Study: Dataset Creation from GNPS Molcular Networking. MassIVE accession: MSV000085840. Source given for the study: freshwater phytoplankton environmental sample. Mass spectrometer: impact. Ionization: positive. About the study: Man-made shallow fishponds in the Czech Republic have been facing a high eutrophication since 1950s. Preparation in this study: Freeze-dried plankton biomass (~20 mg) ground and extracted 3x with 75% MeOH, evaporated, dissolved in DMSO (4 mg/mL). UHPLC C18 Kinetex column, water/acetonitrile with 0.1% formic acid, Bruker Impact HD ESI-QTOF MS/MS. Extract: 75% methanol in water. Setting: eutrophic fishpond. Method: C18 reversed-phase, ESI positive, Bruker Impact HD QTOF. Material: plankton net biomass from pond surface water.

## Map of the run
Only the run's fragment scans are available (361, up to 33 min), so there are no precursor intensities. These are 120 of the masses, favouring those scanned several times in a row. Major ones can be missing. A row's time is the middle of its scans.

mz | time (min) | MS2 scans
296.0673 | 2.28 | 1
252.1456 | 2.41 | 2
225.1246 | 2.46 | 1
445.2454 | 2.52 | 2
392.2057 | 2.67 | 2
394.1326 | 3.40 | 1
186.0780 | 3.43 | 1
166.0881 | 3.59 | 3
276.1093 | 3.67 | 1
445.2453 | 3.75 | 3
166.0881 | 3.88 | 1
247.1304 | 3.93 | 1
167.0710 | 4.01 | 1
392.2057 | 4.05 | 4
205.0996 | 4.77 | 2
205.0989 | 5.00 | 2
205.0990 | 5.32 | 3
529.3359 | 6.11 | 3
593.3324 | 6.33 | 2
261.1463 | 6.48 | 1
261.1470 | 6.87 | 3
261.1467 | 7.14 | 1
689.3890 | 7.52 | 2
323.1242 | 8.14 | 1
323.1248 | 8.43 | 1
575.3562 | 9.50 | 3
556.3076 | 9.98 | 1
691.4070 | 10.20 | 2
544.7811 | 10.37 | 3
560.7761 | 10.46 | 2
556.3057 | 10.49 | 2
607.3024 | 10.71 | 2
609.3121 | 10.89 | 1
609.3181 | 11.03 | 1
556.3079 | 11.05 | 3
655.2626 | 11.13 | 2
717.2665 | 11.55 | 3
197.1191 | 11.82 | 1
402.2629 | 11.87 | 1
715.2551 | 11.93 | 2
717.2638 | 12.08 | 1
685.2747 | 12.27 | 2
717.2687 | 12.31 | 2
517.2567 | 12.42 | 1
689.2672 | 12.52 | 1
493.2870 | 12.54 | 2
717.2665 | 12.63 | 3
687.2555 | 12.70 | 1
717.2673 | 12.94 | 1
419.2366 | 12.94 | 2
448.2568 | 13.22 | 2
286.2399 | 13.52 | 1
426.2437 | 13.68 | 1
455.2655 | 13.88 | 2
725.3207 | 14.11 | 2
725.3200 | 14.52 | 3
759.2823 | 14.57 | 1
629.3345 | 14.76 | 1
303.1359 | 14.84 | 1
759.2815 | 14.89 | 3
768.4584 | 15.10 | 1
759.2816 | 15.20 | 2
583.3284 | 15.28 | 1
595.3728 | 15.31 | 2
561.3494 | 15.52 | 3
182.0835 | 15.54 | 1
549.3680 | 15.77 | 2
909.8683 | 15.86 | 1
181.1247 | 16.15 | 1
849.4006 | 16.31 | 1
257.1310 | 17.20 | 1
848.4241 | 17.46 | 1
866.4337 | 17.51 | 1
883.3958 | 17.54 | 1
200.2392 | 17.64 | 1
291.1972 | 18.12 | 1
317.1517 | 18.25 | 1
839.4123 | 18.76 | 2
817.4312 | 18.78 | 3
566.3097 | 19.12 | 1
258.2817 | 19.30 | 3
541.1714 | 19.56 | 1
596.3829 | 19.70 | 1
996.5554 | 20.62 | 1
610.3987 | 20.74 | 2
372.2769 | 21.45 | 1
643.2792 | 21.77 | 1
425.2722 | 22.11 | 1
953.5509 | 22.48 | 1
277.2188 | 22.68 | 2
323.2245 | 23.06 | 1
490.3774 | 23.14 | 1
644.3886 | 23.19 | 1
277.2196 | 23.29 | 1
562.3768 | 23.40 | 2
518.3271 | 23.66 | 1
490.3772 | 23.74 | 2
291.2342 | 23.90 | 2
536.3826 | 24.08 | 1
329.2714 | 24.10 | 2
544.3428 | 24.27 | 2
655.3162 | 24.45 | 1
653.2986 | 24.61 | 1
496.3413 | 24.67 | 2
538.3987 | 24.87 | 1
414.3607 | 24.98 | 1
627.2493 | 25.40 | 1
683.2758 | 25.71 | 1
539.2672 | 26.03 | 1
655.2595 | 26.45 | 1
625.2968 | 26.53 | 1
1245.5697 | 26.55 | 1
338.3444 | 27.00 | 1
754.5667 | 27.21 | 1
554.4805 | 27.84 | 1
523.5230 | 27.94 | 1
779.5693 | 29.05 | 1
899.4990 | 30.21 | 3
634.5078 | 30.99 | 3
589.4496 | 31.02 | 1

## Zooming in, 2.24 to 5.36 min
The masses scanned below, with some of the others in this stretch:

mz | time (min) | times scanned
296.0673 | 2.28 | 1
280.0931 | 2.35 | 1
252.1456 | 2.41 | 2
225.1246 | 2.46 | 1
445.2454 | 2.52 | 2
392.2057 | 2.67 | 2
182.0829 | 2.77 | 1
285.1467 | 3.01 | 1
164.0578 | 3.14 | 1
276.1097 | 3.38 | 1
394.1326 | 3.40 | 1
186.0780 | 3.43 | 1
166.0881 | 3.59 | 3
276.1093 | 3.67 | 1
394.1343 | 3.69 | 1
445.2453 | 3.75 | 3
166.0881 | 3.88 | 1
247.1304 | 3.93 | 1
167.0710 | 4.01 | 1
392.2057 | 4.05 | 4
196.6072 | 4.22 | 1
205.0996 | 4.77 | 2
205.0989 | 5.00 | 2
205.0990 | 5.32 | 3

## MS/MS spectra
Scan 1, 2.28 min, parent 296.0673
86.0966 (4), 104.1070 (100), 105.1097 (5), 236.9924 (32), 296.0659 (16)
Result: [M+K]+ of C8H20NO6P, probably Glycero-3-phosphocholine, C[N+](C)(C)CCOP(=O)([O-])OCC(O)CO. Likely class: Glycerophospholipids.
Possible structures for C8H20NO6P [M+K]+ (probability):
  Glycero-3-phosphocholine, C[N+](C)(C)CCOP(=O)([O-])OCC(O)CO: 87%
  something else: 13%
Peak formulas, by exact mass:
  296.0659 C8H20KNO6P+ (precursor)
  236.9924 C5H11KO6P+
  104.1070 C5H14NO+ choline

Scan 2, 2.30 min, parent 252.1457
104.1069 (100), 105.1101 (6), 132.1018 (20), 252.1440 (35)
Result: Ion C10H22NO6+, likely [M]+ of C10H22NO6; structure open.
Possible structures for C10H22NO6 [M]+ (probability):
  C[N+](C)(C)CCOC(=O)C(O)C(O)C(O)CO (in silico): 20%
  something else: 80%
Peak formulas, by exact mass:
  252.1440 C10H22NO6+ (precursor)
  132.1018 C6H14NO2+
  104.1069 C5H14NO+

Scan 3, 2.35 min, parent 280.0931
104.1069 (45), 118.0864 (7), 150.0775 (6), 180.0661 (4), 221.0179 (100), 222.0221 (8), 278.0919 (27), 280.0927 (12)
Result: Appears at about the same time as scan 1, and together they fit one molecule, C8H20NO6P, as [M+K]+ there and [M+Na]+ here. Best structure, with high confidence: Glycero-3-phosphocholine, C[N+](C)(C)CCOP(=O)([O-])OCC(O)CO (C8H20NO6P, [M+Na]+). Likely class: Glycerophospholipids.
Possible structures for C8H20NO6P [M+Na]+ (probability):
  Glycero-3-phosphocholine, C[N+](C)(C)CCOP(=O)([O-])OCC(O)CO: 93%
  something else: 7%
Peak formulas, by exact mass:
  280.0927 C8H20NNaO6P+ (precursor)
  221.0179 C5H11NaO6P+
  118.0864 C5H12NO2+
  104.1069 C5H14NO+ choline

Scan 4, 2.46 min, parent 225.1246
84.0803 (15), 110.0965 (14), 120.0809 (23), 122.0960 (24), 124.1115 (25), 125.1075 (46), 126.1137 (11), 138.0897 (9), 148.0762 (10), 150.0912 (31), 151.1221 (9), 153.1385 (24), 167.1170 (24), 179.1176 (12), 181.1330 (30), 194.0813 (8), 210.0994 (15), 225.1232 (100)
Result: Ion C11H17N2O3+, likely [M+H]+ of C11H16N2O3; structure open.
Peak formulas, by exact mass:
  225.1232 C11H17N2O3+ (precursor)
  210.0994 C10H14N2O3+•
  194.0813 C10H12NO3+
  181.1330 C10H17N2O+
  179.1176 C10H15N2O+
  167.1170 C9H15N2O+
  153.1385 C9H17N2+
  151.1221 C9H15N2+
  150.0912 C9H12NO+
  148.0762 C9H10NO+
  125.1075 C7H13N2+
  124.1115 C8H14N+
  122.0960 C8H12N+
  120.0809 C8H10N+
  110.0965 C7H12N+
  84.0803 C5H10N+

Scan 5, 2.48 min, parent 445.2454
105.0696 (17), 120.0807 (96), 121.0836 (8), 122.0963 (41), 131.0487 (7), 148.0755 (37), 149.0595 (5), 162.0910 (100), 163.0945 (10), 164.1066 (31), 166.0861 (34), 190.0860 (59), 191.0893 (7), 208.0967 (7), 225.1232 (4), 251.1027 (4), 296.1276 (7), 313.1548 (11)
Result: Ion C23H33N4O5+, likely [M+H]+ of C23H32N4O5; structure open.
Possible structures for C23H32N4O5 [M+H]+ (probability):
  Radiosumin B, CNC1C=CC(=CC(NC(C)=O)C(=O)NC(C=C2C=CC(NC(C)=O)CC2)C(=O)O)CC1: 19%
  something else: 81%
Peak formulas, by exact mass:
  313.1548 C18H21N2O3+
  251.1027 C12H15N2O4+
  225.1232 C11H17N2O3+
  208.0967 C11H14NO3+
  190.0860 C11H12NO2+
  166.0861 C9H12NO2+
  164.1066 C10H14NO+
  162.0910 C10H12NO+
  149.0595 C9H9O2+
  148.0755 C9H10NO+
  131.0487 C9H7O+
  122.0963 C8H12N+
  120.0807 C8H10N+
  105.0696 C8H9+

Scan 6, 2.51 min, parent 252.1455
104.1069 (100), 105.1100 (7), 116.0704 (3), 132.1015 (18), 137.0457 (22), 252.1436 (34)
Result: Ion C10H22NO6+, likely [M]+ of C10H22NO6; structure open.
Possible structures for C10H22NO6 [M]+ (probability):
  C[N+](C)(C)CCOC(=O)C(O)C(O)C(O)CO (in silico): 20%
  something else: 80%
Peak formulas, by exact mass:
  252.1436 C10H22NO6+ (precursor)
  137.0457 C4H9O5+
  132.1015 C6H14NO2+
  104.1069 C5H14NO+

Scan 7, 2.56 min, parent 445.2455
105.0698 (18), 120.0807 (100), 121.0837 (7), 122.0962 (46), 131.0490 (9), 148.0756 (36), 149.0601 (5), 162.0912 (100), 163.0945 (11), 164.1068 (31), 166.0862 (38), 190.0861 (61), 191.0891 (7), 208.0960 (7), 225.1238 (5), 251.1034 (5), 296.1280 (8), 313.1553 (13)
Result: Ion C23H33N4O5+, likely [M+H]+ of C23H32N4O5; structure open.
Possible structures for C23H32N4O5 [M+H]+ (probability):
  Radiosumin B, CNC1C=CC(=CC(NC(C)=O)C(=O)NC(C=C2C=CC(NC(C)=O)CC2)C(=O)O)CC1: 19%
  something else: 81%
Peak formulas, by exact mass:
  313.1553 C18H21N2O3+
  296.1280 C18H18NO3+
  251.1034 C12H15N2O4+
  225.1238 C11H17N2O3+
  190.0861 C11H12NO2+
  166.0862 C9H12NO2+
  164.1068 C10H14NO+
  162.0912 C10H12NO+
  149.0601 C9H9O2+
  148.0756 C9H10NO+
  131.0490 C9H7O+
  122.0962 C8H12N+
  120.0807 C8H10N+
  105.0698 C8H9+

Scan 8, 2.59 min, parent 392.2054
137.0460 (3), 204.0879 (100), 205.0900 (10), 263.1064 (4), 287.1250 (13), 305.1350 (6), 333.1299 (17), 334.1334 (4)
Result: Tentative formulas, best first: C16H30N3O8+ 0.26. Neutral losses: C3H9N to 333.1299.

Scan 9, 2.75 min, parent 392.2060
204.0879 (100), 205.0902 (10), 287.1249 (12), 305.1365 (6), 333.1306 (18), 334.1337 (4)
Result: Tentative formulas, best first: C16H30N3O8+ 0.14. Neutral losses: C3H9N to 333.1306.

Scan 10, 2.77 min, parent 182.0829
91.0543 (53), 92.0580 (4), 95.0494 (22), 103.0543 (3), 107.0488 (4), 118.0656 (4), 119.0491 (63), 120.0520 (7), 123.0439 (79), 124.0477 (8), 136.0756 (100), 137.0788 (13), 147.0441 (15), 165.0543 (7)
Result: [M+H]+, C9H11NO3, NC(Cc1ccc(O)cc1)C(=O)O, Tyrosine [level 2] A positional isomer or stereoisomer could give the same spectrum. Belongs to Organic acids and derivatives > Carboxylic acids and derivatives.
Peak formulas, by exact mass:
  147.0441 C9H7O2+
  136.0756 C8H10NO+
  123.0439 C7H7O2+
  119.0491 C8H7O+
  118.0656 C8H8N+
  103.0543 C8H7+
  95.0494 C6H7O+
  91.0543 C7H7+

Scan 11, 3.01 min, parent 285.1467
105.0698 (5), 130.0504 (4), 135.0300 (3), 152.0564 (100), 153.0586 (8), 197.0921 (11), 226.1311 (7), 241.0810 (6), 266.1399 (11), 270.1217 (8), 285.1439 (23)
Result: Best ion formula, uncertain: C13H21N2O5+. This spectrum alone may not be enough to confirm it.
Possible structures for C13H20N2O5 [M+H]+ (probability):
  Palythene, CC=CNC1=C(OC)C(=NCC(=O)O)CC(O)(CO)C1: 31%
  something else: 69%
Peak formulas, by exact mass:
  285.1439 C13H21N2O5+ (precursor)
  241.0810 C10H13N2O5+
  197.0921 C9H13N2O3+
  152.0564 C4H10NO5+
  130.0504 C5H8NO3+
  105.0698 C8H9+

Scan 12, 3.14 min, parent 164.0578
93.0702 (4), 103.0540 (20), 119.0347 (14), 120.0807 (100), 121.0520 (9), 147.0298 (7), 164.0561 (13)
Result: Neutral losses: CH3NO to 119.0347. Small ions: 103.0540 C8H7+.

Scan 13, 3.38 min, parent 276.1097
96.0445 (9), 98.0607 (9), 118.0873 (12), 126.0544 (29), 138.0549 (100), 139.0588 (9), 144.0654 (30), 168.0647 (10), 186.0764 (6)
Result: [M+H-H2O]+ of C11H19NO8, probably N-Acetylmuramic Acid, CC(=O)NC1C(O)OC(CO)C(O)C1OC(C)C(=O)O. Likely class: Organooxygen compounds.
Possible structures (probability):
  N-Acetylmuramic Acid, CC(=O)NC1C(O)OC(CO)C(O)C1OC(C)C(=O)O as [M+H-H2O]+: 76%
  CC(O)=NC1C2OCC(O2)C(O)C1OC(C)C(=O)O as [M+H]+: 13%
  something else: 11%
Peak formulas, by exact mass:
  186.0764 C8H12NO4+
  168.0647 C8H10NO3+
  144.0654 C6H10NO3+
  138.0549 C7H8NO2+
  126.0544 C6H8NO2+
  118.0873 C5H12NO2+
  98.0607 C5H8NO+
  96.0445 C5H6NO+

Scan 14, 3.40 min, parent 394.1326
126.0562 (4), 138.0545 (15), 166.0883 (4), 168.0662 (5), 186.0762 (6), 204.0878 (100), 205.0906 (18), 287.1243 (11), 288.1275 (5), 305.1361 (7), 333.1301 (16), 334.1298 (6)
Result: Tentative formulas, best first: C17H25NNaO6S+ 0.10.

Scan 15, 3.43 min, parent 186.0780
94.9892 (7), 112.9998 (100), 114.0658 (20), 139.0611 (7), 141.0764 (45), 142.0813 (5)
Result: Not annotated.

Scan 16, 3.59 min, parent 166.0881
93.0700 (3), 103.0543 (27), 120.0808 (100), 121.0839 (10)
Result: Neutral formula C9H11NO2 ([M+H]+); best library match Phenylalanine, SMILES NC(Cc1ccccc1)C(=O)O. No standard was run, so an isomer is possible. (Carboxylic acids and derivatives).
Peak formulas, by exact mass:
  120.0808 C8H10N+
  103.0543 C8H7+
  93.0700 C7H9+

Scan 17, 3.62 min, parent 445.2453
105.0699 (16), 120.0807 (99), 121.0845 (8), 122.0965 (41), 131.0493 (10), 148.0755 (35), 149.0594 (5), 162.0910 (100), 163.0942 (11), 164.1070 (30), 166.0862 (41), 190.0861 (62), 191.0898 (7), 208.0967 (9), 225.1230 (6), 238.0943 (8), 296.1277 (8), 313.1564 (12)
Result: Ion C23H33N4O5+, likely [M+H]+ of C23H32N4O5; structure open.
Possible structures for C23H32N4O5 [M+H]+ (probability):
  Radiosumin B, CNC1C=CC(=CC(NC(C)=O)C(=O)NC(C=C2C=CC(NC(C)=O)CC2)C(=O)O)CC1: 26%
  something else: 74%
Peak formulas, by exact mass:
  313.1564 C18H21N2O3+
  296.1277 C18H18NO3+
  225.1230 C11H17N2O3+
  208.0967 C11H14NO3+
  190.0861 C11H12NO2+
  166.0862 C9H12NO2+
  164.1070 C10H14NO+
  162.0910 C10H12NO+
  149.0594 C9H9O2+
  148.0755 C9H10NO+
  131.0493 C9H7O+
  122.0965 C8H12N+
  120.0807 C8H10N+
  105.0699 C8H9+

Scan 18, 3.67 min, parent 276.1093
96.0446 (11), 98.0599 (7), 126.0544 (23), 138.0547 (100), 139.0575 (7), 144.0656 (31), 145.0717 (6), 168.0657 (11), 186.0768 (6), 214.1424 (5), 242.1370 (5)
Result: [M+H-H2O]+ of C11H19NO8, probably N-Acetylmuramic Acid, CC(=O)NC1C(O)OC(CO)C(O)C1OC(C)C(=O)O. Likely class: Organooxygen compounds.
Possible structures (probability):
  N-Acetylmuramic Acid, CC(=O)NC1C(O)OC(CO)C(O)C1OC(C)C(=O)O as [M+H-H2O]+: 76%
  CC(O)=NC1C2OCC(O2)C(O)C1OC(C)C(=O)O as [M+H]+: 13%
  something else: 11%
Peak formulas, by exact mass:
  186.0768 C8H12NO4+
  168.0657 C8H10NO3+
  144.0656 C6H10NO3+
  138.0547 C7H8NO2+
  126.0544 C6H8NO2+
  98.0599 C5H8NO+
  96.0446 C5H6NO+

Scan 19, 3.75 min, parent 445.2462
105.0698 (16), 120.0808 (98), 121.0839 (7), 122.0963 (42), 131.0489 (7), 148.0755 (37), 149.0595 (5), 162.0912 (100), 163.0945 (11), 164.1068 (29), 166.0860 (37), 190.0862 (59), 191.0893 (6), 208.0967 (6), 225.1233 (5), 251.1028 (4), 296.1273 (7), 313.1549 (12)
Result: Ion C23H33N4O5+, likely [M+H]+ of C23H32N4O5; structure open.
Possible structures for C23H32N4O5 [M+H]+ (probability):
  Radiosumin B, CNC1C=CC(=CC(NC(C)=O)C(=O)NC(C=C2C=CC(NC(C)=O)CC2)C(=O)O)CC1: 26%
  something else: 74%
Peak formulas, by exact mass:
  313.1549 C18H21N2O3+
  251.1028 C12H15N2O4+
  225.1233 C11H17N2O3+
  208.0967 C11H14NO3+
  190.0862 C11H12NO2+
  166.0860 C9H12NO2+
  164.1068 C10H14NO+
  162.0912 C10H12NO+
  149.0595 C9H9O2+
  148.0755 C9H10NO+
  131.0489 C9H7O+
  122.0963 C8H12N+
  120.0808 C8H10N+
  105.0698 C8H9+

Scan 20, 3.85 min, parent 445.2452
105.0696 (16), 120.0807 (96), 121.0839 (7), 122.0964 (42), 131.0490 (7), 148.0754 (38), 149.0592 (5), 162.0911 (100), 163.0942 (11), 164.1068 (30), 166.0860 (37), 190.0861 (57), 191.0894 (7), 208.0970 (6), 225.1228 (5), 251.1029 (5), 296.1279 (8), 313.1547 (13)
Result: Ion C23H33N4O5+, likely [M+H]+ of C23H32N4O5; structure open.
Possible structures for C23H32N4O5 [M+H]+ (probability):
  Radiosumin B, CNC1C=CC(=CC(NC(C)=O)C(=O)NC(C=C2C=CC(NC(C)=O)CC2)C(=O)O)CC1: 26%
  something else: 74%
Peak formulas, by exact mass:
  313.1547 C18H21N2O3+
  296.1279 C18H18NO3+
  251.1029 C12H15N2O4+
  225.1228 C11H17N2O3+
  208.0970 C11H14NO3+
  190.0861 C11H12NO2+
  166.0860 C9H12NO2+
  164.1068 C10H14NO+
  162.0911 C10H12NO+
  149.0592 C9H9O2+
  148.0754 C9H10NO+
  131.0490 C9H7O+
  122.0964 C8H12N+
  120.0807 C8H10N+
  105.0696 C8H9+

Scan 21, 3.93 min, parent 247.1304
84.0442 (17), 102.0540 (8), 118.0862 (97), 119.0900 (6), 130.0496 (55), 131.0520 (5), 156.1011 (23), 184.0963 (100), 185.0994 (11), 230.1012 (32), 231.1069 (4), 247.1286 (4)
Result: [M+H]+ of C10H18N2O5, probably gamma-glutamylvaline, CC(C)C(NC(=O)CCC(N)C(=O)O)C(=O)O. Likely class: Carboxylic acids and derivatives.
Possible structures for C10H18N2O5 [M+H]+ (probability):
  gamma-glutamylvaline, CC(C)C(NC(=O)CCC(N)C(=O)O)C(=O)O: 71%
  2-amino-5-[[(1S)-1-carboxybutyl]amino]-5-oxopentanoic acid, CCCC(NC(=O)CCC(N)C(=O)O)C(=O)O: 8%
  something else: 21%
Peak formulas, by exact mass:
  247.1286 C10H19N2O5+ (precursor)
  230.1012 C10H16NO5+
  184.0963 C9H14NO3+
  156.1011 C8H14NO2+
  130.0496 C5H8NO3+
  118.0862 C5H12NO2+
  102.0540 C4H8NO2+
  84.0442 C4H6NO+

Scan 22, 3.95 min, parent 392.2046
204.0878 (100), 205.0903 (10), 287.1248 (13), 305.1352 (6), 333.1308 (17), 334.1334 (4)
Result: Tentative formulas, best first: C16H30N3O8+ 0.16. Neutral losses: C3H9N to 333.1308.

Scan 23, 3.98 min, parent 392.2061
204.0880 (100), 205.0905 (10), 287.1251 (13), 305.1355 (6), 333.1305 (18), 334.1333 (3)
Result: Tentative formulas, best first: C16H30N3O8+ 0.10. Neutral losses: C3H9N to 333.1305.

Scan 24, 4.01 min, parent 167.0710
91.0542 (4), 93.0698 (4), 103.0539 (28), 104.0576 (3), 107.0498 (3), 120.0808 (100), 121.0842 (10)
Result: Neutral losses: CH2O2 + H2O to 103.0539.

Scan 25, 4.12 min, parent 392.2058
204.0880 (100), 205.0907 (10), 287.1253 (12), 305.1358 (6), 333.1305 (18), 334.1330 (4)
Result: Tentative formulas, best first: C16H30N3O8+ 0.15. Neutral losses: C3H9N to 333.1305.

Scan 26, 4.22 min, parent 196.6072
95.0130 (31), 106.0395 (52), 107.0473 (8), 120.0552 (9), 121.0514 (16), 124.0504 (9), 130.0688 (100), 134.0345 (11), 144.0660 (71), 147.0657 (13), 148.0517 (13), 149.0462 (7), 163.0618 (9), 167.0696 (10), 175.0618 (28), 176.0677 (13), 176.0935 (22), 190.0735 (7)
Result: Not annotated.

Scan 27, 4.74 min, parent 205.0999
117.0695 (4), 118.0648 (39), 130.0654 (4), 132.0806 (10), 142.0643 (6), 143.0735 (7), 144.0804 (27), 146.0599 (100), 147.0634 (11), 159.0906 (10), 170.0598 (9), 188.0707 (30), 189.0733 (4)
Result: [M+H]+ of C11H12N2O2, probably Tryptophan, NC(Cc1c[nH]c2ccccc12)C(=O)O. Likely class: Indoles and derivatives.
Possible structures for C11H12N2O2 [M+H]+ (probability):
  Tryptophan, NC(Cc1c[nH]c2ccccc12)C(=O)O: 83%
  something else: 17%
Peak formulas, by exact mass:
  188.0707 C11H10NO2+
  170.0598 C11H8NO+
  146.0599 C9H8NO+
  144.0804 C10H10N+
  142.0643 C10H8N+
  132.0806 C9H10N+
  130.0654 C9H8N+ indolylmethyl (quinolinium)
  118.0648 C8H8N+
  117.0695 C9H9+

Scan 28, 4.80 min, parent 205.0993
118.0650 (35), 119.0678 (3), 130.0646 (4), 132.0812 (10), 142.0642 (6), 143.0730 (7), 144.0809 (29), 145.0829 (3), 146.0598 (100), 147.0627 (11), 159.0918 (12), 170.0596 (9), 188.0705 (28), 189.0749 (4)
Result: [M+H]+ of C11H12N2O2, probably Tryptophan, NC(Cc1c[nH]c2ccccc12)C(=O)O. Likely class: Indoles and derivatives.
Possible structures for C11H12N2O2 [M+H]+ (probability):
  Tryptophan, NC(Cc1c[nH]c2ccccc12)C(=O)O: 71%
  something else: 29%
Peak formulas, by exact mass:
  188.0705 C11H10NO2+
  170.0596 C11H8NO+
  159.0918 C10H11N2+ tryptophan immonium
  146.0598 C9H8NO+
  144.0809 C10H10N+
  132.0812 C9H10N+
  130.0646 C9H8N+ indolylmethyl (quinolinium)
  118.0650 C8H8N+

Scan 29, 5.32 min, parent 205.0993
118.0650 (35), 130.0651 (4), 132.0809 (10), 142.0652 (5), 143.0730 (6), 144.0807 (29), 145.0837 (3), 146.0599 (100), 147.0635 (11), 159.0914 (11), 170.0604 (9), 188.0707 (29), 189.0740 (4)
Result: [M+H]+ of C11H12N2O2, probably Tryptophan, NC(Cc1c[nH]c2ccccc12)C(=O)O. Likely class: Indoles and derivatives.
Possible structures for C11H12N2O2 [M+H]+ (probability):
  Tryptophan, NC(Cc1c[nH]c2ccccc12)C(=O)O: 71%
  something else: 29%
Peak formulas, by exact mass:
  188.0707 C11H10NO2+
  170.0604 C11H8NO+
  159.0914 C10H11N2+ tryptophan immonium
  146.0599 C9H8NO+
  144.0807 C10H10N+
  142.0652 C10H8N+
  132.0809 C9H10N+
  130.0651 C9H8N+ indolylmethyl (quinolinium)
  118.0650 C8H8N+

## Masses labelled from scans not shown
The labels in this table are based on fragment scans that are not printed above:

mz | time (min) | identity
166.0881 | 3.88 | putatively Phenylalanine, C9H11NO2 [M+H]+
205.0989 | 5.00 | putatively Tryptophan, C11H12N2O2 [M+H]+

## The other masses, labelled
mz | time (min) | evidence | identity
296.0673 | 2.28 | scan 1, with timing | probably [M+K]+ of the molecule that gives 280.0931 (Glycero-3-phosphocholine)
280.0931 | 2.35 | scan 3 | Glycero-3-phosphocholine, C8H20NO6P [M+Na]+
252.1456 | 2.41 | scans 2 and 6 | probably C10H22NO6 [M]+
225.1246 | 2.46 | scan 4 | probably C11H16N2O3 [M+H]+
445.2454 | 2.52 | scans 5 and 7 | probably C23H32N4O5 [M+H]+
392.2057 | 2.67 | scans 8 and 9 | unknown
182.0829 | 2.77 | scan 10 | putatively Tyrosine, C9H11NO3 [M+H]+
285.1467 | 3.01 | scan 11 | tentatively C13H21N2O5+
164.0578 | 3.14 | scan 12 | unknown
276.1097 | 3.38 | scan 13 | likely N-Acetylmuramic Acid, C11H19NO8 [M+H-H2O]+
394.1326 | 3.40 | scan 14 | unknown
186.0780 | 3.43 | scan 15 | unknown
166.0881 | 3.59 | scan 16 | putatively Phenylalanine, C9H11NO2 [M+H]+
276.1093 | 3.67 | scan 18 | likely N-Acetylmuramic Acid, C11H19NO8 [M+H-H2O]+
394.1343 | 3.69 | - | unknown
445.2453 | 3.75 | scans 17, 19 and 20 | probably C23H32N4O5 [M+H]+
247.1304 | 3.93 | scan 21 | likely gamma-glutamylvaline, C10H18N2O5 [M+H]+
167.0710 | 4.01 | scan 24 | unknown
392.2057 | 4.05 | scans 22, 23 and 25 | unknown
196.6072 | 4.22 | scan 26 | unknown
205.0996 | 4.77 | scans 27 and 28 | likely Tryptophan, C11H12N2O2 [M+H]+
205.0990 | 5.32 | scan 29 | likely Tryptophan, C11H12N2O2 [M+H]+

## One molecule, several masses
- At 2.35 min, 2 masses probably come from one molecule, Glycero-3-phosphocholine (C8H20NO6P): 280.0931 [M+Na]+ and 296.0673 [M+K]+.